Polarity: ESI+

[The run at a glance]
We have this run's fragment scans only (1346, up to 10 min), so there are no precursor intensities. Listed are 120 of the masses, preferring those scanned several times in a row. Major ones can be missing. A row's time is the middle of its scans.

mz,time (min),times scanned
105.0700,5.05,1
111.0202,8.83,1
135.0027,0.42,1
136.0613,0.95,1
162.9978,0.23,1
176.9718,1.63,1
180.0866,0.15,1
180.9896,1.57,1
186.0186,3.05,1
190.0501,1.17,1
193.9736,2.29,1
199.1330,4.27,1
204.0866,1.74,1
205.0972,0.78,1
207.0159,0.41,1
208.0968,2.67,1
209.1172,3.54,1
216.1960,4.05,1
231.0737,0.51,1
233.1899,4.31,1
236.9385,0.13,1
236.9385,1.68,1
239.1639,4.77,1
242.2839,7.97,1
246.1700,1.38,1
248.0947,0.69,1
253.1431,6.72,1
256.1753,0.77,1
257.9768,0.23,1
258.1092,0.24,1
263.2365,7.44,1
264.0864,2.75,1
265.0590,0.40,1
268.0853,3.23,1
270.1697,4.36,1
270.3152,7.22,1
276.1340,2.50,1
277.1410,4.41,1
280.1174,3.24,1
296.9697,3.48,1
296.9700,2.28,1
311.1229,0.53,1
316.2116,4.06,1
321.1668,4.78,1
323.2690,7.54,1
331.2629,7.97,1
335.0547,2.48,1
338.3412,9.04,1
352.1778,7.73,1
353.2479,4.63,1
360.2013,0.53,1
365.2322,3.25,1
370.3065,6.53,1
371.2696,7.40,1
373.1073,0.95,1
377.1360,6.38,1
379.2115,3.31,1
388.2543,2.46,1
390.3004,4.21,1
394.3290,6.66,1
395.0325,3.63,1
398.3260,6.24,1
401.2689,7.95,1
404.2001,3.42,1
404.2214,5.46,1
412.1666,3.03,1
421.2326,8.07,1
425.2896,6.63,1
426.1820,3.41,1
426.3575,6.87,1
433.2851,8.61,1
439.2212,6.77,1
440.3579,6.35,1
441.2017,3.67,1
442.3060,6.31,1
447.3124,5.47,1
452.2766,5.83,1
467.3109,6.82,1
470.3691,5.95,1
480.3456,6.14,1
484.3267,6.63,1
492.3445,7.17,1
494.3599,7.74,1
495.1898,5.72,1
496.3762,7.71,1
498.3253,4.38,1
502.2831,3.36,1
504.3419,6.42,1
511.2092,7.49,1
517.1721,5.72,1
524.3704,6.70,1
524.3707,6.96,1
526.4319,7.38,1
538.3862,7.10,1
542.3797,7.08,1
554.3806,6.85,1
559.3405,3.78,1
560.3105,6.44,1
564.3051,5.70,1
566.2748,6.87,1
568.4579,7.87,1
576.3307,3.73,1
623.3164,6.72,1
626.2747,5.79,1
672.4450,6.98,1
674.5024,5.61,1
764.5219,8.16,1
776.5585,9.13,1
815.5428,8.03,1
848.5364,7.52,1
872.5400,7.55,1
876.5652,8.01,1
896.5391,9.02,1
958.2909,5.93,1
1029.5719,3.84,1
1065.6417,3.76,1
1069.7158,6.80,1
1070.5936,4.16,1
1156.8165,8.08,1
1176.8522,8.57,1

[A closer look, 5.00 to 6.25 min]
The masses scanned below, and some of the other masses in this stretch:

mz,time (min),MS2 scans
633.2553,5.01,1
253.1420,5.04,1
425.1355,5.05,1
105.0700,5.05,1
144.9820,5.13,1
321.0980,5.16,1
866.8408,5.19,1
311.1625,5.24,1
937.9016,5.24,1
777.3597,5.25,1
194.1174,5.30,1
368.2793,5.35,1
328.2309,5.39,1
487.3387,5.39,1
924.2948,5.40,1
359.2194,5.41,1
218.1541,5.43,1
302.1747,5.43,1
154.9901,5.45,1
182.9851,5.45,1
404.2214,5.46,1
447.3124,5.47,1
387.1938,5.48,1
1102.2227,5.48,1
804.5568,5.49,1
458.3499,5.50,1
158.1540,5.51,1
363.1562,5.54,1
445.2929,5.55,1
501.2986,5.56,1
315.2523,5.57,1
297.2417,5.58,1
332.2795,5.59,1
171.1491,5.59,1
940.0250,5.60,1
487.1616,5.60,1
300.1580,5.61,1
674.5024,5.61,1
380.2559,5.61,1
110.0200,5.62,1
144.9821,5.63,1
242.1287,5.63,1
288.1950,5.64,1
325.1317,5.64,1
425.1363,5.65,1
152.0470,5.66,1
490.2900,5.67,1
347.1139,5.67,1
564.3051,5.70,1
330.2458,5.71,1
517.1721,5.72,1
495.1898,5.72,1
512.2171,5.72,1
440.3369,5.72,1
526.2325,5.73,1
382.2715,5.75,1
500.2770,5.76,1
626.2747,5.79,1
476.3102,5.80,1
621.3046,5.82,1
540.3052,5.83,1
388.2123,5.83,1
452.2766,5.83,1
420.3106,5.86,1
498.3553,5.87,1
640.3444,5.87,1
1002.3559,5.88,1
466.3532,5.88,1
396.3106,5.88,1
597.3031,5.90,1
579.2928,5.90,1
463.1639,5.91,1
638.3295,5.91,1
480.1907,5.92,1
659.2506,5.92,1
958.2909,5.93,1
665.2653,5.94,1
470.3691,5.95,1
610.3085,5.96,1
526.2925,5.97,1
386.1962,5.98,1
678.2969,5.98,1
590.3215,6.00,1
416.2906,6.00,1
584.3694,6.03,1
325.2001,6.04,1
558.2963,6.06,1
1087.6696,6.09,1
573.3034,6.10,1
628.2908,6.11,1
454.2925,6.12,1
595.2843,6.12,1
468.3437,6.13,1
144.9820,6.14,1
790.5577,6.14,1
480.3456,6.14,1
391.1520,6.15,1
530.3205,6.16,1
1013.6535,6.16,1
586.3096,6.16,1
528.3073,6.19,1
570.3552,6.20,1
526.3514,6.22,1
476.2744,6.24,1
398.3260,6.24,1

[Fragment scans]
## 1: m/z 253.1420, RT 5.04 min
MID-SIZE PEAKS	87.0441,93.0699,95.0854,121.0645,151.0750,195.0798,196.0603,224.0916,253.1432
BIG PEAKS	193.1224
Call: Small ions: 121.0645 C8H9O+, 95.0854 C7H11+, 93.0699 C7H9+, 87.0441 C4H7O2+. No confident formula. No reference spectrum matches.

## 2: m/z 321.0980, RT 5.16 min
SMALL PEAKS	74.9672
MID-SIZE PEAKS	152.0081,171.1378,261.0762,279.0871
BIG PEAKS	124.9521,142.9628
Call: Mass differences fit C2H2O to 279.0871. No confident formula. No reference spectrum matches.

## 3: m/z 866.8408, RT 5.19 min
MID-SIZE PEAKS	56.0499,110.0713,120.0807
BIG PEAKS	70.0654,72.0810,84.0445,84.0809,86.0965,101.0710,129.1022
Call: Small ions: 129.1022 C6H13N2O+, 120.0807 C8H10N+, 110.0713 C5H8N3+, 101.0710 C4H9N2O+, 86.0965 C5H12N+, 84.0809 C5H10N+, 84.0445 C4H6NO+, 72.0810 C4H10N+, 70.0654 C4H8N+, 56.0499 C3H6N+. Commonly read as 120.0807 (phenylalanine immonium), 110.0713 (histidine immonium), 86.0965 (leucine or isoleucine immonium), though other structures fit. No confident formula. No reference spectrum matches.

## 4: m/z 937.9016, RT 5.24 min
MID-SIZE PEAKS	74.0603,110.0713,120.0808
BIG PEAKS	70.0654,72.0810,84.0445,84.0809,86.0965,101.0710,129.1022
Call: Small ions: 129.1022 C6H13N2O+, 120.0808 C8H10N+, 110.0713 C5H8N3+, 101.0710 C4H9N2O+, 86.0965 C5H12N+, 84.0809 C5H10N+, 84.0445 C4H6NO+, 74.0603 C3H8NO+, 72.0810 C4H10N+, 70.0654 C4H8N+. Commonly read as 120.0808 (phenylalanine immonium), 110.0713 (histidine immonium), 86.0965 (leucine or isoleucine immonium), though other structures fit. No confident formula. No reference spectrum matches.

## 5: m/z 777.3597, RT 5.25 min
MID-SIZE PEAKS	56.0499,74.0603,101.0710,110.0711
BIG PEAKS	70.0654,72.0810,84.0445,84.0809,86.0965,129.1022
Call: Small ions: 129.1022 C6H13N2O+, 110.0711 C5H8N3+, 101.0710 C4H9N2O+, 86.0965 C5H12N+, 84.0809 C5H10N+, 84.0445 C4H6NO+, 74.0603 C3H8NO+, 72.0810 C4H10N+, 70.0654 C4H8N+, 56.0499 C3H6N+. Commonly read as 110.0711 (histidine immonium), 84.0809 (lysine or pipecolate immonium), 84.0445 (glutamate or glutamine fragment), though other structures fit. No confident formula. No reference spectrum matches.

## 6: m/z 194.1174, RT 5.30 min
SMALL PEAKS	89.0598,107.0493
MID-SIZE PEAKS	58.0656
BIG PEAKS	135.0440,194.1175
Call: Tentatively (4-carboxyphenyl)methyl-trimethylazanium, C[N+](C)(C)Cc1ccc(C(=O)O)cc1 (C11H16NO2, [M]+).
Structure candidates for C11H16NO2 [M]+, most likely first: (4-carboxyphenyl)methyl-trimethylazanium, C[N+](C)(C)Cc1ccc(C(=O)O)cc1: 58% | (3-carboxyphenyl)methyl-trimethylazanium, C[N+](C)(C)Cc1cccc(C(=O)O)c1: 6% | something else: 36%
Assigned peaks: 194.1175 = precursor | 135.0440 = C8H7O2+ (loss of C3H9N) | 107.0493 = C7H7O+ (loss of C4H9NO) | 58.0656 = C3H8N+ (loss of C8H8O2)

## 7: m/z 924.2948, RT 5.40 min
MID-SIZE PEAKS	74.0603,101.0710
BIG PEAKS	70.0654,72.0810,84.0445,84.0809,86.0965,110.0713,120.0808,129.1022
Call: Small ions: 129.1022 C6H13N2O+, 120.0808 C8H10N+, 110.0713 C5H8N3+, 101.0710 C4H9N2O+, 86.0965 C5H12N+, 84.0809 C5H10N+, 84.0445 C4H6NO+, 74.0603 C3H8NO+, 72.0810 C4H10N+, 70.0654 C4H8N+. Commonly read as 120.0808 (phenylalanine immonium), 110.0713 (histidine immonium), 86.0965 (leucine or isoleucine immonium), though other structures fit. No confident formula. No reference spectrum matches.

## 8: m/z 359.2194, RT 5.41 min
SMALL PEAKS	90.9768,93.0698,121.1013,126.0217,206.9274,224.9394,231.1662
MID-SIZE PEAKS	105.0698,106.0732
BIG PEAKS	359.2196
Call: Ion formula probably C20H32NaO4+.
Structure candidates for C20H32O4 [M+Na]+, most likely first: Dihydroflexibilide, CC1=CCCC(C)(O)C2CC(CCC3(C)OC3CC1)C(C)C(=O)O2: 10% | something else: 90%
Assigned peaks: 359.2196 = precursor | 121.1013 = C9H13+ | 105.0698 = C8H9+ | 93.0698 = C7H9+

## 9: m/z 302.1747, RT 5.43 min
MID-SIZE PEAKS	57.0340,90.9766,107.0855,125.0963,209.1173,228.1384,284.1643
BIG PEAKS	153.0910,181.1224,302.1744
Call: Ion formula C18H24NO3+; adduct and structure open. This scan alone may not settle the call.
Assigned peaks: 302.1744 = precursor | 284.1643 = C18H22NO2+ (loss of H2O) | 228.1384 = C15H18NO+ (loss of C3H6O2) | 209.1173 = C12H17O3+ (loss of C6H7N) | 181.1224 = C11H17O2+ (loss of C7H7NO) | 153.0910 = C9H13O2+ (loss of C9H11NO) | 125.0963 = C8H13O+ (loss of C10H11NO2) | 107.0855 = C8H11+ (loss of C10H13NO3) | 57.0340 = C3H5O+

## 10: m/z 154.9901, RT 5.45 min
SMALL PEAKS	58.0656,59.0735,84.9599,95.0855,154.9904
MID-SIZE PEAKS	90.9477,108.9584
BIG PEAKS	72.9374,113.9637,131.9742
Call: Reads as inorganic or metal-containing ion.

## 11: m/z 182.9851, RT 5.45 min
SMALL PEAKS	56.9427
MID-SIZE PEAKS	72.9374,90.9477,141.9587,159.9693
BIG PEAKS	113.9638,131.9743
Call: Reads as inorganic or metal-containing ion.

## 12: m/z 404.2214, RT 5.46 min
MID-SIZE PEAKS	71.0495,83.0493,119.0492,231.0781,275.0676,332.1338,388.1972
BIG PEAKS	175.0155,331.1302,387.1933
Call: Reads as metal adduct ion.

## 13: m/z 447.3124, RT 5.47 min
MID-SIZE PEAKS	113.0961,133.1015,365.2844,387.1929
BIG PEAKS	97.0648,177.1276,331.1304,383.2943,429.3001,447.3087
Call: Small ions: 133.1015 C10H13+, 113.0961 C7H13O+, 97.0648 C6H9O+. No confident formula. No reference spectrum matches.

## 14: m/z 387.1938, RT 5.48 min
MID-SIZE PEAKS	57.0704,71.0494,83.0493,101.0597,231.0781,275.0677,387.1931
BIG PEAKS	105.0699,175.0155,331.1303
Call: Mass differences fit C4H8 to 331.1303. Small ions: 105.0699 C8H9+, 101.0597 C5H9O2+, 83.0493 C5H7O+, 71.0494 C4H7O+, 57.0704 C4H9+. No confident formula. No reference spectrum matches.

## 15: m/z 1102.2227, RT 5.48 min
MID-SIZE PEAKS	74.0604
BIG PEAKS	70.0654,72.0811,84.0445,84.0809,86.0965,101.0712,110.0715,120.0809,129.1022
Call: Small ions: 129.1022 C6H13N2O+, 120.0809 C8H10N+, 110.0715 C5H8N3+, 101.0712 C4H9N2O+, 86.0965 C5H12N+, 84.0809 C5H10N+, 84.0445 C4H6NO+, 74.0604 C3H8NO+, 72.0811 C4H10N+, 70.0654 C4H8N+. Commonly read as 120.0809 (phenylalanine immonium), 110.0715 (histidine immonium), 86.0965 (leucine or isoleucine immonium), though other structures fit. No confident formula. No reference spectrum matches.

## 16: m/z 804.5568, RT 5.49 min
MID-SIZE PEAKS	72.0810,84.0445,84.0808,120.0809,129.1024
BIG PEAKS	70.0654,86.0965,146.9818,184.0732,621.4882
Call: Small ions: 129.1024 C6H13N2O+, 120.0809 C8H10N+, 86.0965 C5H12N+, 84.0808 C5H10N+, 84.0445 C4H6NO+, 72.0810 C4H10N+, 70.0654 C4H8N+. Commonly read as 84.0445 (glutamate or glutamine fragment), 70.0654 (proline immonium), though other structures fit. No confident formula. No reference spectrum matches.

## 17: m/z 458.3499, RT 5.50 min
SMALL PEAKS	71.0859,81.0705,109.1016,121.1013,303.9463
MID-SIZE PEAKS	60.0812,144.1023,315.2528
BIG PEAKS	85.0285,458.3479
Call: Tentatively the lipid CAR 18:1;O2 (C25H47NO6, [M+H]+).
Assigned peaks: 458.3479 = precursor | 315.2528 = C18H35O4+ (loss of C7H13NO2) | 144.1023 = C7H14NO2+ | 121.1013 = C9H13+ | 109.1016 = C8H13+ | 85.0285 = C4H5O2+ | 60.0812 = C3H10N+

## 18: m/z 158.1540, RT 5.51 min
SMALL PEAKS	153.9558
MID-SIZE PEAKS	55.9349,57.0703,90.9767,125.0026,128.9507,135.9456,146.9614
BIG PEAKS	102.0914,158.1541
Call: Likely formula C9H19NO ([M+H]+, ion C9H20NO+).

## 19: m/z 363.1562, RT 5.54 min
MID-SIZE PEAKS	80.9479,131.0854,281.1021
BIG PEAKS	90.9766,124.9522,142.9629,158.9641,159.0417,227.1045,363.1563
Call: Ion formula probably C21H24NaO4+. This scan alone may not settle the call. Some main peaks are unassigned, so the spectrum may be mixed.

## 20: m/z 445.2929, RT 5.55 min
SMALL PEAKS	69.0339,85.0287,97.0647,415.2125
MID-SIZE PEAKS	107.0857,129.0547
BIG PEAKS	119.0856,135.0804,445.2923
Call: Small ions: 135.0804 C9H11O+, 129.0547 C6H9O3+, 119.0856 C9H11+, 107.0857 C8H11+. Ranked ion formulas (unconfirmed): C27H41O5+, score 0.34. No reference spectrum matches.

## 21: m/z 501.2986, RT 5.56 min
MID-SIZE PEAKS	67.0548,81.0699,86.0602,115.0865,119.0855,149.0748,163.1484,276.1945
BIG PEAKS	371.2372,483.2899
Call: Ion formula probably C25H45N2O6S+.
Structure candidates for C25H44N2O6S [M+H]+, most likely first: CCCCCC=CCC=CCC(O)CC(=O)SCCNC(=O)CCNC(=O)C(O)C(C)(C)CO (in silico): 11% | something else: 89%
Assigned peaks: 483.2899 = C25H43N2O5S+ (loss of H2O) | 371.2372 = C19H35N2O3S+ (loss of C6H10O3) | 163.1484 = C12H19+ | 149.0748 = C5H13N2OS+ | 119.0855 = C9H11+ | 115.0865 = C5H11N2O+ | 86.0602 = C4H8NO+ | 81.0699 = C6H9+ | 67.0548 = C5H7+

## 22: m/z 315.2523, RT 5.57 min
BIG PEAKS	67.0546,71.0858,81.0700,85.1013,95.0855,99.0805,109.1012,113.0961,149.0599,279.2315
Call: Likely formula C18H34O4 ([M+H]+, ion C18H35O4+).
Assigned peaks: 279.2315 = C18H31O2+ (loss of 2 H2O) | 113.0961 = C7H13O+ | 109.1012 = C8H13+ | 99.0805 = C6H11O+ | 95.0855 = C7H11+ | 85.1013 = C6H13+ | 81.0700 = C6H9+ | 71.0858 = C5H11+ | 67.0546 = C5H7+

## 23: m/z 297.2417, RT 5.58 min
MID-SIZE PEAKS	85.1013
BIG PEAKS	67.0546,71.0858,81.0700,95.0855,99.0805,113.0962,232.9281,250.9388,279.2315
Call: Ion formula C18H33O3+; adduct and structure open.
Assigned peaks: 279.2315 = C18H31O2+ (loss of H2O) | 113.0962 = C7H13O+ (loss of C11H20O2) | 99.0805 = C6H11O+ (loss of C12H22O2) | 95.0855 = C7H11+ | 85.1013 = C6H13+ | 81.0700 = C6H9+ | 71.0858 = C5H11+ | 67.0546 = C5H7+

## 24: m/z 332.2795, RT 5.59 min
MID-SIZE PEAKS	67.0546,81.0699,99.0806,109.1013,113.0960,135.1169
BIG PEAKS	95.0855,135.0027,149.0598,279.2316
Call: Elutes with scan 22, and the two masses fit one molecule, C18H34O4, as [M+H]+ there and [M+NH4]+ here. The ion is then C18H38NO4+.
Assigned peaks: 279.2316 = C18H31O2+ (loss of 2 H2O + NH3) | 135.1169 = C10H15+ | 113.0960 = C7H13O+ | 109.1013 = C8H13+ | 99.0806 = C6H11O+ | 95.0855 = C7H11+ | 81.0699 = C6H9+ | 67.0546 = C5H7+

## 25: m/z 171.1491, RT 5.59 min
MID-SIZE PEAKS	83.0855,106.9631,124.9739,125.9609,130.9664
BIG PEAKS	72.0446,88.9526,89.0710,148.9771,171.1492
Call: Likely formula C9H18N2O ([M+H]+, ion C9H19N2O+). Some main peaks are unassigned, so the spectrum may be mixed.

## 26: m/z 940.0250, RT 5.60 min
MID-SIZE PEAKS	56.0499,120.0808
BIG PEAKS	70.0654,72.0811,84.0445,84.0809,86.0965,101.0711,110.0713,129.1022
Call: Small ions: 129.1022 C6H13N2O+, 120.0808 C8H10N+, 110.0713 C5H8N3+, 101.0711 C4H9N2O+, 86.0965 C5H12N+, 84.0809 C5H10N+, 84.0445 C4H6NO+, 72.0811 C4H10N+, 70.0654 C4H8N+, 56.0499 C3H6N+. Commonly read as 120.0808 (phenylalanine immonium), 110.0713 (histidine immonium), 84.0809 (lysine or pipecolate immonium), though other structures fit. No confident formula. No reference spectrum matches.

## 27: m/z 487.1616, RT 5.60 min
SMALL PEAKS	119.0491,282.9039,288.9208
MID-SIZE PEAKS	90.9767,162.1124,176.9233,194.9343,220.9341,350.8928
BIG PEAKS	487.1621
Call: Ion formula probably C20H34NaO8P2+. Another ion of the same compound would help confirm this.

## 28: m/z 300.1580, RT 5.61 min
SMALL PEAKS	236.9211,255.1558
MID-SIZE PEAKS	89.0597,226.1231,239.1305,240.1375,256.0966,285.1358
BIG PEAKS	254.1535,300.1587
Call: Ion formula probably C18H22NO3+. This scan alone may not settle the call.
Assigned peaks: 300.1587 = precursor | 285.1358 = C17H19NO3+• | 256.0966 = C15H14NO3+ (loss of C3H8) | 254.1535 = C17H20NO+ (loss of CH2O2) | 240.1375 = C16H18NO+ (loss of C2H4O2) | 239.1305 = C16H17NO+• | 226.1231 = C15H16NO+ (loss of C3H6O2)

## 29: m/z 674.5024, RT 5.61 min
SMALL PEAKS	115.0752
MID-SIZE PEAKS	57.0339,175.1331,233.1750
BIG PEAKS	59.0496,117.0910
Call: Likely PPG (11), CC(O)COC(C)COC(C)COC(C)COC(C)COC(C)COC(C)COC(C)COC(C)COC(C)COC(C)CO (C33H68O12, [M+NH4]+).
Structure candidates for C33H68O12 [M+NH4]+, most likely first: PPG (11), CC(O)COC(C)COC(C)COC(C)COC(C)COC(C)COC(C)COC(C)COC(C)COC(C)COC(C)CO: 83% | something else: 17%
Assigned peaks: 233.1750 = C12H25O4+ | 175.1331 = C9H19O3+ | 117.0910 = C6H13O2+ | 115.0752 = C6H11O2+ | 59.0496 = C3H7O+ | 57.0339 = C3H5O+

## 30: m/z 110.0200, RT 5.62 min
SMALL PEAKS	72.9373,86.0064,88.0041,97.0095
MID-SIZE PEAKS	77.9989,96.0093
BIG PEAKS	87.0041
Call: Reads as inorganic or metal-containing ion. This scan alone may not settle the call.

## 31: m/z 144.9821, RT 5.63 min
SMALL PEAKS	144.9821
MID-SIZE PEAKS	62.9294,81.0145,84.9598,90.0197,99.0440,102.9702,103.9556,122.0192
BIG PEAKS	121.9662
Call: Reads as inorganic or metal-containing ion.

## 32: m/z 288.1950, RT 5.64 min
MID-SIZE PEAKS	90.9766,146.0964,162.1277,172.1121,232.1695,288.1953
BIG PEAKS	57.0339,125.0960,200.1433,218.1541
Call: Ion formula probably C18H26NO2+. This scan alone may not settle the call.
Assigned peaks: 288.1953 = precursor | 232.1695 = C15H22NO+ (loss of C3H4O) | 218.1541 = C14H20NO+ (loss of C4H6O) | 200.1433 = C14H18N+ (loss of C4H8O2) | 172.1121 = C12H14N+ (loss of C6H12O2) | 162.1277 = C11H16N+ (loss of C7H10O2) | 146.0964 = C10H12N+ (loss of C8H14O2) | 125.0960 = C8H13O+ (loss of C10H13NO) | 57.0339 = C3H5O+

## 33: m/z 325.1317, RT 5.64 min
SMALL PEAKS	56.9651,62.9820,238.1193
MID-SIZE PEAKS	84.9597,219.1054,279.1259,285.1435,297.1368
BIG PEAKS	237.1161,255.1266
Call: Likely calcium adduct ion: CaC15H25O5+.

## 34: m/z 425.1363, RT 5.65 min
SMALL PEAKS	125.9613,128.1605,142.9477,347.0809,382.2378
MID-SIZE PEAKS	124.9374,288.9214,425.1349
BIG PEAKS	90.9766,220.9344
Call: Ion formula probably C22H26KO6+. Another ion of the same compound would help confirm this. Some main peaks are unassigned, so the spectrum may be mixed.

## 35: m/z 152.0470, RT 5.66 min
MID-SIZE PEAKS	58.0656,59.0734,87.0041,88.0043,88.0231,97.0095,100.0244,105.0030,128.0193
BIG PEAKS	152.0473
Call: Ion formula probably C6H11KNO+. Another ion of the same compound would help confirm this.

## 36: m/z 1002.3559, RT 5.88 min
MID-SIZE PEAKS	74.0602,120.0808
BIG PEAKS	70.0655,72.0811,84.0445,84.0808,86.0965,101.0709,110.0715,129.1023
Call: Small ions: 129.1023 C6H13N2O+, 120.0808 C8H10N+, 110.0715 C5H8N3+, 101.0709 C4H9N2O+, 86.0965 C5H12N+, 84.0808 C5H10N+, 84.0445 C4H6NO+, 74.0602 C3H8NO+, 72.0811 C4H10N+, 70.0655 C4H8N+. Commonly read as 120.0808 (phenylalanine immonium), 110.0715 (histidine immonium), 86.0965 (leucine or isoleucine immonium), though other structures fit. No confident formula. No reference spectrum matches.

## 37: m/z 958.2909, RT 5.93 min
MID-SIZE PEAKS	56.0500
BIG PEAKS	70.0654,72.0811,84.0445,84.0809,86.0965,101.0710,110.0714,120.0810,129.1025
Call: Small ions: 129.1025 C6H13N2O+, 120.0810 C8H10N+, 110.0714 C5H8N3+, 101.0710 C4H9N2O+, 86.0965 C5H12N+, 84.0809 C5H10N+, 84.0445 C4H6NO+, 72.0811 C4H10N+, 70.0654 C4H8N+, 56.0500 C3H6N+. Commonly read as 120.0810 (phenylalanine immonium), 110.0714 (histidine immonium), 84.0809 (lysine or pipecolate immonium), though other structures fit. No confident formula. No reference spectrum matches.

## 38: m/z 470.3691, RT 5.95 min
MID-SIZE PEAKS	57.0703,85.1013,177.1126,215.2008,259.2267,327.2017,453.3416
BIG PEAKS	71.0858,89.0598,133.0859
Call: [M+NH4]+ of C23H48O8; a weak lead is CCCCCCCCCOCCOCCOCCOCCOCCOCCOCCO or something close to it.
Structure candidates for C23H48O8 [M+NH4]+, most likely first: CCCCCCCCCOCCOCCOCCOCCOCCOCCOCCO: 41% | CCC(C)CCCCCOCCOCCOCCOCCOCCOCCOCCO (in silico): 3% | CC(C)CCCCCCOCCOCCOCCOCCOCCOCCOCCO (in silico): 3% | something else: 53%
Assigned peaks: 453.3416 = C23H49O8+ (loss of NH3) | 327.2017 = C14H31O8+ (loss of C9H21N) | 215.2008 = C13H27O2+ | 177.1126 = C8H17O4+ | 133.0859 = C6H13O3+ | 89.0598 = C4H9O2+ | 85.1013 = C6H13+ | 71.0858 = C5H11+ | 57.0703 = C4H9+

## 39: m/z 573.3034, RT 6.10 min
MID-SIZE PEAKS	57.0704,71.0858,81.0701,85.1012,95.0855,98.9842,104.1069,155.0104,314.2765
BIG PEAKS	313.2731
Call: Probably LPI 16:0, C25H49O12P, as [M+H]+.
Assigned peaks: 313.2731 = C19H37O3+ | 155.0104 = C3H8O5P+ | 98.9842 = H4O4P+ | 95.0855 = C7H11+ | 85.1012 = C6H13+ | 81.0701 = C6H9+ | 71.0858 = C5H11+ | 57.0704 = C4H9+

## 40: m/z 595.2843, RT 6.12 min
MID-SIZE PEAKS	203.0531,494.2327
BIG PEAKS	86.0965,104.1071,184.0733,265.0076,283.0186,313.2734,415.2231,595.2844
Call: Comes out with scan 39, and together they fit one molecule, C25H49O12P, as [M+H]+ there and [M+Na]+ here. From this scan alone: Small ions: 104.1071 C5H14NO+, 86.0965 C5H12N+. Commonly read as 104.1071 (choline), though other structures fit. No confident formula. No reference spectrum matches.

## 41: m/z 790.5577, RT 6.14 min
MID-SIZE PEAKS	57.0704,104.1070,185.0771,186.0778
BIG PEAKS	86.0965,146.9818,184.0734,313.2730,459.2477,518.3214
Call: Ion formula probably C42H81NO10P+. The call may need more than this one scan.
Assigned peaks: 313.2730 = C19H37O3+ | 184.0734 = C5H15NO4P+ | 104.1070 = C5H14NO+ | 86.0965 = C5H12N+ | 57.0704 = C4H9+

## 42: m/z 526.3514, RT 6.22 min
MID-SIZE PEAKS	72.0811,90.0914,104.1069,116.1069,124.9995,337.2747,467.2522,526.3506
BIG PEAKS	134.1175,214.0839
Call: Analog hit: LPC 16:0 | [M]+ | delta +30.0106 | +CH2O. Ion formula C25H53NO8P+. The formula is firmer than the structure.
Assigned peaks: 526.3506 = precursor | 214.0839 = C6H17NO5P+ | 134.1175 = C6H16NO2+ | 124.9995 = C2H6O4P+ | 116.1069 = C6H14NO+ | 104.1069 = C5H14NO+ | 90.0914 = C4H12NO+

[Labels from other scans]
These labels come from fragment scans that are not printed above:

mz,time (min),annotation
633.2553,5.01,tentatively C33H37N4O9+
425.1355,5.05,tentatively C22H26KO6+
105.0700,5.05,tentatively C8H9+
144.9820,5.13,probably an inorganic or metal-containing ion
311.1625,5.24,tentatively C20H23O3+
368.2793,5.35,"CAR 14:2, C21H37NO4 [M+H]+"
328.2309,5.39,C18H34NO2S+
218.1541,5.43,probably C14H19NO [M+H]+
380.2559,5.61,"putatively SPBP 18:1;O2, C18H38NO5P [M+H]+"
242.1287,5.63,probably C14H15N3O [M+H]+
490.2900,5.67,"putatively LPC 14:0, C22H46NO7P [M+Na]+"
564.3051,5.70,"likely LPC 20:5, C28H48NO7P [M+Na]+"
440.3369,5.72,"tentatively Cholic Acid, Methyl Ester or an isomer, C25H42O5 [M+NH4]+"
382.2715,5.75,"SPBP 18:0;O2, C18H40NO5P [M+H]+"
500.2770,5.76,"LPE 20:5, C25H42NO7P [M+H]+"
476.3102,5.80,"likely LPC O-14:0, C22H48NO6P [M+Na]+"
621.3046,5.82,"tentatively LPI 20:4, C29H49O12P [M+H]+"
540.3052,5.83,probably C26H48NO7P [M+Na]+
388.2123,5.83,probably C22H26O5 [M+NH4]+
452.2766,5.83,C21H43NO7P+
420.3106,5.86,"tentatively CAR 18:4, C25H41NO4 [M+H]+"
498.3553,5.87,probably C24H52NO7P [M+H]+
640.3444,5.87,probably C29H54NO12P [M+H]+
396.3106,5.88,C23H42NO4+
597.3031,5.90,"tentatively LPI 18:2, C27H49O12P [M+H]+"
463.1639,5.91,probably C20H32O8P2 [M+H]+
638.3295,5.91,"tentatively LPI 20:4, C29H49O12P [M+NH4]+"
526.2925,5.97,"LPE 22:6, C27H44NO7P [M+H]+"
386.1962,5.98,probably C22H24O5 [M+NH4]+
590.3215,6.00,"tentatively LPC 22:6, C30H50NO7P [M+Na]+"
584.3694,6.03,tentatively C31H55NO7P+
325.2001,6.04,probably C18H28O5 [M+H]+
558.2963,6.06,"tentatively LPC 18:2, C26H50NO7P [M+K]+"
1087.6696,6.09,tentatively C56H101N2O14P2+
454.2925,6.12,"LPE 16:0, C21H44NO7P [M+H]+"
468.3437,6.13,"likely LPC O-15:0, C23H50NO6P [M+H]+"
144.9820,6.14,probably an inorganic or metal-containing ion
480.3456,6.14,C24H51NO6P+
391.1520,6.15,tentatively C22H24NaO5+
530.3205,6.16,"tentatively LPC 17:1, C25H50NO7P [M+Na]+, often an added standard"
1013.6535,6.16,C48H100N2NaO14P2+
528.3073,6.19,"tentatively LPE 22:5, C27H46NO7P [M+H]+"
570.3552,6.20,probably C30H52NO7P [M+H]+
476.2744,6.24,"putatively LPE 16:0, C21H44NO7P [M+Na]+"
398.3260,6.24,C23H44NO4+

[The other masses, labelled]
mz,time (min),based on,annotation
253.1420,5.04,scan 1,not assigned
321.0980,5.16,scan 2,not assigned
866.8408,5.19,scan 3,not assigned
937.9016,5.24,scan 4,not assigned
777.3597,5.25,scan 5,not assigned
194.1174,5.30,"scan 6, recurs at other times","tentatively (4-carboxyphenyl)methyl-trimethylazanium, C11H16NO2 [M]+, usually a lab contaminant (perhaps background, or a peak's tail)"
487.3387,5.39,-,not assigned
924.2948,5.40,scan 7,not assigned
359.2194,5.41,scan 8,tentatively C20H32NaO4+
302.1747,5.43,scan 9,probably C18H24NO3+
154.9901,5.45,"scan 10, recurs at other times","probably an inorganic or metal-containing ion (perhaps background, or a peak's tail)"
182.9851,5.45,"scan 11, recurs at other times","probably an inorganic or metal-containing ion (perhaps background, or a peak's tail)"
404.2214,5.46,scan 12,probably a metal adduct ion
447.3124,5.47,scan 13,not assigned
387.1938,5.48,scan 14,not assigned
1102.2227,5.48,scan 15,not assigned
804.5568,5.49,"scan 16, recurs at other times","not assigned (perhaps background, or a peak's tail)"
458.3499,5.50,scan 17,"tentatively CAR 18:1;O2, C25H47NO6 [M+H]+"
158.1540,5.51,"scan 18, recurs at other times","probably C9H19NO [M+H]+ (perhaps background, or a peak's tail)"
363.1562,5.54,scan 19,tentatively C21H24NaO4+ (the spectrum may be mixed)
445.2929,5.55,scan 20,not assigned
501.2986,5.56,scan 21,tentatively C25H45N2O6S+
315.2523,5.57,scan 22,probably C18H34O4 [M+H]+
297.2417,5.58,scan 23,C18H33O3+
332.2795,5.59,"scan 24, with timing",probably [M+NH4]+ of the molecule that gives 315.2523 (C18H34O4)
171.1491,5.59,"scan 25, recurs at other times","probably C9H18N2O [M+H]+ (the spectrum may be mixed) (perhaps background, or a peak's tail)"
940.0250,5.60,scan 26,not assigned
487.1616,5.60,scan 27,tentatively C20H34NaO8P2+
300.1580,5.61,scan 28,tentatively C18H22NO3+
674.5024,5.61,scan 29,"likely PPG (11), C33H68O12 [M+NH4]+, usually a lab contaminant"
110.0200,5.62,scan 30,probably an inorganic or metal-containing ion
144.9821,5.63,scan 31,probably an inorganic or metal-containing ion
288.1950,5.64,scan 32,tentatively C18H26NO2+
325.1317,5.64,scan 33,probably a calcium adduct ion
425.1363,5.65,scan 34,tentatively C22H26KO6+ (the spectrum may be mixed)
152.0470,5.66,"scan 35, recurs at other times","tentatively C6H11KNO+ (perhaps background, or a peak's tail)"
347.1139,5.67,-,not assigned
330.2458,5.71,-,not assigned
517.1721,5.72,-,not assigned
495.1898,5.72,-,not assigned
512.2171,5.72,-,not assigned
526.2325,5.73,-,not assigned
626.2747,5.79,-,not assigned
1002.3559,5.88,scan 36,not assigned
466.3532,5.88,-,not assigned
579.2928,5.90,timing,probably [M+H-H2O]+ of the molecule that gives 597.3031 (tentatively LPI 18:2)
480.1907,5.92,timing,probably [M+NH4]+ of the molecule that gives 463.1639 (C20H32O8P2)
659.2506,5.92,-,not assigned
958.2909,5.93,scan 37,not assigned
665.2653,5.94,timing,probably [M+2Na-H]+ of the molecule that gives 638.3295 (tentatively LPI 20:4)
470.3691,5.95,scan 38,"tentatively CCCCCCCCCOCCOCCOCCOCCOCCOCCOCCO or an isomer, C23H48O8 [M+NH4]+, usually a lab contaminant"
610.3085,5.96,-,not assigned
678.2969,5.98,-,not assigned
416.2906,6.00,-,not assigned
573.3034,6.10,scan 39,"likely LPI 16:0, C25H49O12P [M+H]+"
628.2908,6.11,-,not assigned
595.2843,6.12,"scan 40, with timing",probably [M+Na]+ of the molecule that gives 573.3034 (likely LPI 16:0)
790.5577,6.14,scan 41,tentatively C42H81NO10P+
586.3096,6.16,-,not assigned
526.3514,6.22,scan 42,C25H53NO8P+

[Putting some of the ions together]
- At 5.57 min, 2 masses probably come from one molecule, C18H34O4: 315.2523 [M+H]+ and 332.2795 [M+NH4]+.
- At 5.90 min, 2 masses probably come from one molecule, tentatively LPI 18:2 (C27H49O12P): 597.3031 [M+H]+ and 579.2928 [M+H-H2O]+.
- At 5.91 min, 2 masses probably come from one molecule, C20H32O8P2: 463.1639 [M+H]+ and 480.1907 [M+NH4]+.
- At 5.91 min, 2 masses probably come from one molecule, tentatively LPI 20:4 (C29H49O12P): 638.3295 [M+NH4]+ and 665.2653 [M+2Na-H]+.
- At 6.10 min, 2 masses probably come from one molecule, likely LPI 16:0 (C25H49O12P): 573.3034 [M+H]+ and 595.2843 [M+Na]+.